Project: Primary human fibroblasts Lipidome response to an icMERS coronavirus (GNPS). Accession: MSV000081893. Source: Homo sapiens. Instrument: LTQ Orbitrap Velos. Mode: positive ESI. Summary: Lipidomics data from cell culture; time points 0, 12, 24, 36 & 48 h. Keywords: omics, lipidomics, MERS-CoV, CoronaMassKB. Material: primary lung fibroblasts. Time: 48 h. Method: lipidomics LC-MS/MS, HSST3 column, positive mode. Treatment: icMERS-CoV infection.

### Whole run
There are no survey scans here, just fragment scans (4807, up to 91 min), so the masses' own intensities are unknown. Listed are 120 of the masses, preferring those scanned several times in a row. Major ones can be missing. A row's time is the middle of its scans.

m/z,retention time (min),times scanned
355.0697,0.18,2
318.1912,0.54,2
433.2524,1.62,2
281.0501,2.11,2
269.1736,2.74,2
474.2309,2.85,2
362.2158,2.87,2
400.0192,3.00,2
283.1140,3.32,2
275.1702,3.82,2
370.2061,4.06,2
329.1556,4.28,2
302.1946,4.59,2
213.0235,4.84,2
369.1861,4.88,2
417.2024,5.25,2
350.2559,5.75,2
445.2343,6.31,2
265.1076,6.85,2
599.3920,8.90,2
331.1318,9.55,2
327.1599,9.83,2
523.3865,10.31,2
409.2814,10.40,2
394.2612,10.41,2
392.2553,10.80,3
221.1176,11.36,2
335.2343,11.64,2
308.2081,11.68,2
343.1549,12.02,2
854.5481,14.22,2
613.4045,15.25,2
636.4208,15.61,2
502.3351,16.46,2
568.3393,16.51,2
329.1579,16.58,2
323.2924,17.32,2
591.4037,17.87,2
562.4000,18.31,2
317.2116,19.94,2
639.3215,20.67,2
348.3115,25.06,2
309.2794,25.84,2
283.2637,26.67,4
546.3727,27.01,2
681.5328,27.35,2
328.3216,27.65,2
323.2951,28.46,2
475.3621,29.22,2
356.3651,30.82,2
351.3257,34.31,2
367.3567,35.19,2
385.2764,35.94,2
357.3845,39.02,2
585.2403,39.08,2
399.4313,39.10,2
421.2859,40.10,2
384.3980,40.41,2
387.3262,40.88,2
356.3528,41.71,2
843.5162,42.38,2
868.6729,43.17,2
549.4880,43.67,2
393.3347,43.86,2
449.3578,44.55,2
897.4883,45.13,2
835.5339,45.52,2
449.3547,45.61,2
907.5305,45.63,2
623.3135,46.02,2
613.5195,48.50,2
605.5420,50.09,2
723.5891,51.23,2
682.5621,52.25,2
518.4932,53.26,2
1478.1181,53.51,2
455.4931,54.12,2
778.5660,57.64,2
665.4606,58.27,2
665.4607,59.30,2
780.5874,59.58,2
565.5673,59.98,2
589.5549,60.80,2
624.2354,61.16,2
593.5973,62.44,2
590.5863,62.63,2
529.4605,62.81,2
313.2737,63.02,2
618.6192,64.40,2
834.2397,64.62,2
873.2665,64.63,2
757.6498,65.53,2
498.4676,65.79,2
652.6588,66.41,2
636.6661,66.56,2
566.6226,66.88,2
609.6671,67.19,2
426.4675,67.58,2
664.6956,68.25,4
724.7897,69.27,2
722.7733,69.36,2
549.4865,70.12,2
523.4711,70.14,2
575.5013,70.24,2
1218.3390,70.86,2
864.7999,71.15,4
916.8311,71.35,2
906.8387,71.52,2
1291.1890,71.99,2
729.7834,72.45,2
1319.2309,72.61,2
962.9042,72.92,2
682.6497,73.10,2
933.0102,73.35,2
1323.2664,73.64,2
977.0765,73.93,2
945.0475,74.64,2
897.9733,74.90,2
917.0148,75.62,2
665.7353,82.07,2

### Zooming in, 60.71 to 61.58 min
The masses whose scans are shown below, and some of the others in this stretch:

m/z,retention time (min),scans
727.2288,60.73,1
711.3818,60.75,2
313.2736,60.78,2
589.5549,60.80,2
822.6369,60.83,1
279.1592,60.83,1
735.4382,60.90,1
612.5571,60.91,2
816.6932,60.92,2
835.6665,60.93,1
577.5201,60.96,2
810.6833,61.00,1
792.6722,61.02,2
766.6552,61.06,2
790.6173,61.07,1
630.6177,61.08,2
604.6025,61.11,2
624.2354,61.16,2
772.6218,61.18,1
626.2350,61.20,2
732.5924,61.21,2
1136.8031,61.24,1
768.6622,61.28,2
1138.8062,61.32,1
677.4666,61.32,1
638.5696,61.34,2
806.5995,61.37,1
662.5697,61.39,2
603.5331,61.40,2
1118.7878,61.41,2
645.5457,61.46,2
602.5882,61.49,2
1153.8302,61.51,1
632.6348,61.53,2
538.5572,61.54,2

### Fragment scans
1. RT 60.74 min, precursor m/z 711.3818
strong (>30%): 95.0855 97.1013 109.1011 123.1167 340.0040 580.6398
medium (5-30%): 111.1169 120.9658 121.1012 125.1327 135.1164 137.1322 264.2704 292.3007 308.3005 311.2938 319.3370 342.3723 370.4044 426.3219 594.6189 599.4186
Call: Small ions: 123.1167 C9H15+, 111.1169 C8H15+, 109.1011 C8H13+, 97.1013 C7H13+, 95.0855 C7H11+.

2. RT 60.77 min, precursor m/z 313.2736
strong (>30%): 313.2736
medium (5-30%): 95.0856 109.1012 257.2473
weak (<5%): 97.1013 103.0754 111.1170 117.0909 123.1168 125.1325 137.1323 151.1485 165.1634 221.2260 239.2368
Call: Probably MG 16:0, C19H38O4, as [M+H-H2O]+.

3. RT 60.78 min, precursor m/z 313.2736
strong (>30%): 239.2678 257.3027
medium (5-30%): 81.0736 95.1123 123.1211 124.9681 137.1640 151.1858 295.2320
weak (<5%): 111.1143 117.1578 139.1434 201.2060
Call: Ion formula C19H37O3+; adduct and structure open. A better scan would help confirm this. Much of the strong signal is not assigned to this ion.

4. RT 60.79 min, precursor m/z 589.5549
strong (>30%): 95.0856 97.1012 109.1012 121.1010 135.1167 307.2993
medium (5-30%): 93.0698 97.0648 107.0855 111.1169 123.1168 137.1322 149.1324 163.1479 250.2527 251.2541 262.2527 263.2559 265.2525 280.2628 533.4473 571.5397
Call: Likely formula C39H72O3 ([M+H]+, ion C39H73O3+).

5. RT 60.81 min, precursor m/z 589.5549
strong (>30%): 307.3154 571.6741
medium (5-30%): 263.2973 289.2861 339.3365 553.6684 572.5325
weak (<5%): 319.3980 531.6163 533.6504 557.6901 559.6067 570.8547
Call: Ion formula C39H73O3+; adduct and structure open. A better scan would help confirm this. Much of the strong signal is not assigned to this ion.

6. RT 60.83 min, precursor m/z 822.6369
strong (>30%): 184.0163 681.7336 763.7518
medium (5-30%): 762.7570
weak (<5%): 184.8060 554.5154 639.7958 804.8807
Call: Best ion formula, uncertain: C48H89NO7P+. A better scan would help confirm this. Much of the strong signal is not assigned to this ion.

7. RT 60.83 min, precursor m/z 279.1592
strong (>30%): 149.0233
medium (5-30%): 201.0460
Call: [M+H]+ of C16H22O4; a weak lead is Dibutyl phthalate, CCCCOC(=O)c1ccccc1C(=O)OCCCC or something close to it.

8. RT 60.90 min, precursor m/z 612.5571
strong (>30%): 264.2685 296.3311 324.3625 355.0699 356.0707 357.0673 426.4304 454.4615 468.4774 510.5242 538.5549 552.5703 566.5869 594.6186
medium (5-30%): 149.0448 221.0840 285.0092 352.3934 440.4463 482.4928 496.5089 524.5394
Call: Mass differences fit C2H2O3 to 538.5549. Best ion formula, uncertain: C37H74NO5+. A better scan would help confirm this.

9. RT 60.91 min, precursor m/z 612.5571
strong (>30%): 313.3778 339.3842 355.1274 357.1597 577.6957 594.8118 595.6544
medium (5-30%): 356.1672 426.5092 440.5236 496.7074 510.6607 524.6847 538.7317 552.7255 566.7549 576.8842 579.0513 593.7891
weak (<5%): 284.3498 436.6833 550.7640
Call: Best ion formula, uncertain: C37H74NO5+. A better scan would help confirm this. Much of the strong signal is not assigned to this ion.

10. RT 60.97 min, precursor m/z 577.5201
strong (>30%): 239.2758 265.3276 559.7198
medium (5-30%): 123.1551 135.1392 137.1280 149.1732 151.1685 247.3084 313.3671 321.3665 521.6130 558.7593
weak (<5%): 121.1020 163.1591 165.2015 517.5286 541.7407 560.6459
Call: Ion formula C37H69O4+; adduct and structure open. A better scan would help confirm this.

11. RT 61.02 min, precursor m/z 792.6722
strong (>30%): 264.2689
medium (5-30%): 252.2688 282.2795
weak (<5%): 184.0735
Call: Tentatively the lipid HexCer 42:2;O2 (C48H91NO8, [M+H-H2O]+).

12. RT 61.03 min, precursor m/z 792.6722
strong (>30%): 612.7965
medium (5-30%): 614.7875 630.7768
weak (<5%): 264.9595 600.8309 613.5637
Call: Ion formula C48H90NO7+; adduct and structure open. A better scan would help confirm this. Much of the strong signal is not assigned to this ion.

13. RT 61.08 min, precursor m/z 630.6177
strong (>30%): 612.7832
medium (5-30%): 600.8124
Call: Ion formula C42H80NO2+; adduct and structure open. A better scan would help confirm this. Much of the strong signal is not assigned to this ion.

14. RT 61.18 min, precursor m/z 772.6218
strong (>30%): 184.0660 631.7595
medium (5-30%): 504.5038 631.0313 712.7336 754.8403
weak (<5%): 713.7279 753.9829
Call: Tentatively the lipid PC 36:0 (C44H88NO8P, [M+H-H2O]+).

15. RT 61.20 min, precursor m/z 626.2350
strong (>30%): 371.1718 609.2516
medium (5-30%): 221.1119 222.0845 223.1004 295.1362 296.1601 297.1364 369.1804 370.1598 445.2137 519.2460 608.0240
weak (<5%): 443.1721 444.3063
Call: Likely siloxane background ion. A better scan would help confirm this.

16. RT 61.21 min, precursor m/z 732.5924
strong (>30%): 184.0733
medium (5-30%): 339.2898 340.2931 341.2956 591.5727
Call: Mass differences fit C2H8NO4P to 591.5727. Best ion formula, uncertain: C41H83NO7P+.

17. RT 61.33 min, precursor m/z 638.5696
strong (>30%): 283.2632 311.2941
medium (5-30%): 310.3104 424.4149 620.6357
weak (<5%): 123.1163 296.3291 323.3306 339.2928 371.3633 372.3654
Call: Best ion formula, uncertain: C39H76NO5+. A better scan would help confirm this.

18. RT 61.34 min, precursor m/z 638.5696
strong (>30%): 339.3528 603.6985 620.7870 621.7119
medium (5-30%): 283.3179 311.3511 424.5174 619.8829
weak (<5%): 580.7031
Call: Best ion formula, uncertain: C39H76NO5+. A better scan would help confirm this. Much of the strong signal is not assigned to this ion.

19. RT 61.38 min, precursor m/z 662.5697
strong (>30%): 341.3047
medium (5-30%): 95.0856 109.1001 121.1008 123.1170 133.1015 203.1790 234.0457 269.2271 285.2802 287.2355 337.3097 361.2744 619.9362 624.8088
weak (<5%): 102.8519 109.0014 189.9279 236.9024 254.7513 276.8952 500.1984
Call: [M+NH4]+ of C41H72O5. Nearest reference: DG 18:0_20:4; the fit is partial. Double-bond positions are not determined.

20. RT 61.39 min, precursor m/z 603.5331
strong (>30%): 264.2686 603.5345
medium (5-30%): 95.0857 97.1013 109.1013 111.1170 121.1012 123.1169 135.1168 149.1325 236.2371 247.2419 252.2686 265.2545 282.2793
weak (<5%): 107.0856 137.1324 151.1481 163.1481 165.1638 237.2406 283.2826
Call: Ion formula C39H71O4+; adduct and structure open.

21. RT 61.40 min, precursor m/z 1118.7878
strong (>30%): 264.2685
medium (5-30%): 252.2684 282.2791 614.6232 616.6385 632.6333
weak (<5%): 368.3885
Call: [M+H-H2O]+ of C60H113NO18; a weak lead is CCCCCCCCCCCCCC=CC(O)C(COC1OC(CO)C(OC2OC(CO)C(OC3OC(CO)C(O)C(O)C3O)C(O)C2O)C(O)C1O)NC(=O)CCCCCCCCCCCCCCCCCCCCCCC or something close to it. Class: Sphingolipids.
Chance of each structure for C60H113NO18 [M+H-H2O]+:
  CCCCCCCCCCCCCC=CC(O)C(COC1OC(CO)C(OC2OC(CO)C(OC3OC(CO)C(O)C(O)C3O)C(O)C2O)C(O)C1O)NC(=O)CCCCCCCCCCCCCCCCCCCCCCC: 0.15
  CCCCCCCCCCCCCC=CC(O)C(COC1OC(CO)C(O)C(OC2OC(CO)C(O)C(O)C2O)C1OC1OC(CO)C(O)C(O)C1O)NC(=O)CCCCCCCCCCCCCCCCCCCCCCC: 0.07
  CCCCCCCCCCCCCC=CC(O)C(COC1OC(COC2OC(CO)C(OC3OC(CO)C(O)C(O)C3O)C(O)C2O)C(O)C(O)C1O)NC(=O)CCCCCCCCCCCCCCCCCCCCCCC: 0.06
  iGb3Cer d18:1/24:0, CCCCCCCCCCCCCC=CC(O)C(COC1OC(CO)C(OC2OC(CO)C(O)C(OC3OC(CO)C(O)C(O)C3O)C2O)C(O)C1O)NC(=O)CCCCCCCCCCCCCCCCCCCCCCC: 0.06
  other: 0.66

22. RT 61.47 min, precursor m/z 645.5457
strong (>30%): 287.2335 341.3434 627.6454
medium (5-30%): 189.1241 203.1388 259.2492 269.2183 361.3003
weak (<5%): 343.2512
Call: Elutes with scan 19, and the two masses fit one molecule, C41H72O5, as [M+NH4]+ there and [M+H]+ here. That would make the ion C41H73O5+.

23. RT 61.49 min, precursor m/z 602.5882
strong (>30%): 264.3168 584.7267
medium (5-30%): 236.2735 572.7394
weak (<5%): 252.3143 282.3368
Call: Likely inorganic or metal-containing ion.

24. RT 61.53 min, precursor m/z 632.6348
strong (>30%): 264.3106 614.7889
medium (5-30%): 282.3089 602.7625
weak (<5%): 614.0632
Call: Ion formula C42H82NO2+; adduct and structure open. A better scan would help confirm this. Much of the strong signal is not assigned to this ion.

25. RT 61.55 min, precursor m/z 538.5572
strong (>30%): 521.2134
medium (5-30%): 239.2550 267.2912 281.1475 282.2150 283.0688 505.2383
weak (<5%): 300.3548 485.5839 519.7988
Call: Best ion formula, uncertain: C35H72NO2+. A better scan would help confirm this. Much of the strong signal is not assigned to this ion.

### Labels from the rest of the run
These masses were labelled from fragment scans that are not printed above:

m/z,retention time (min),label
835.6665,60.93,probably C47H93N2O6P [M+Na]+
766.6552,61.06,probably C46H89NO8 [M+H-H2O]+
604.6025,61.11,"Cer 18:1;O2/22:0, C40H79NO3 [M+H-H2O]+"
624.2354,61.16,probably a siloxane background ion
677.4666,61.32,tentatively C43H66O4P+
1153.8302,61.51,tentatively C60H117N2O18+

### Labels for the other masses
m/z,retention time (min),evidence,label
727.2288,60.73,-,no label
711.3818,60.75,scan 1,no label
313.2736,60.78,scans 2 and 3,"likely MG 16:0, C19H38O4 [M+H-H2O]+"
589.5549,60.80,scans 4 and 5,probably C39H72O3 [M+H]+
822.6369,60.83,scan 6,tentatively C48H89NO7P+ (the spectrum may be mixed)
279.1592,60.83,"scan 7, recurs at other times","tentatively Dibutyl phthalate or an isomer, C16H22O4 [M+H]+, usually a lab contaminant (perhaps background, or a peak's tail)"
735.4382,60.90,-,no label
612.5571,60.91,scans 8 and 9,tentatively C37H74NO5+
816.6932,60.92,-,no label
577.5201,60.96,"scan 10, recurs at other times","probably C37H69O4+ (perhaps background, or a peak's tail)"
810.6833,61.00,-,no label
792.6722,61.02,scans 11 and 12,"tentatively HexCer 42:2;O2, C48H91NO8 [M+H-H2O]+"
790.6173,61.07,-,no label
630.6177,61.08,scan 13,probably C42H80NO2+ (the spectrum may be mixed)
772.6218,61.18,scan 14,"tentatively PC 36:0, C44H88NO8P [M+H-H2O]+"
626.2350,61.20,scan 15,probably a siloxane background ion
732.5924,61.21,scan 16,tentatively C41H83NO7P+
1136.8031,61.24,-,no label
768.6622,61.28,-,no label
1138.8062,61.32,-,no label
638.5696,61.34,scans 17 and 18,tentatively C39H76NO5+
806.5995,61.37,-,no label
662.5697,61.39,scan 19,"tentatively DG 18:0_20:4 or an isomer, C41H72O5 [M+NH4]+"
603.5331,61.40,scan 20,C39H71O4+
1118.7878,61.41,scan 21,"tentatively CCCCCCCCCCCCCC=CC(O)C(COC1OC(CO)C(OC2OC(CO)C(OC3OC(CO)C(O)C(O)C3O)C(O)C2O)C(O)C1O)NC(=O)CCCCCCCCCCCCCCCCCCCCCCC or an isomer, C60H113NO18 [M+H-H2O]+"
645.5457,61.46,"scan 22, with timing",probably [M+H]+ of the molecule that gives 662.5697 (tentatively DG 18:0_20:4 or an isomer)
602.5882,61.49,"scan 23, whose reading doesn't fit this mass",no label
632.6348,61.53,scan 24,probably C42H82NO2+ (the spectrum may be mixed)
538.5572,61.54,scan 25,tentatively C35H72NO2+ (the spectrum may be mixed)

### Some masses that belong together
- At 61.39 min, 2 masses probably come from one molecule, tentatively DG 18:0_20:4 or an isomer (C41H72O5): 662.5697 [M+NH4]+ and 645.5457 [M+H]+.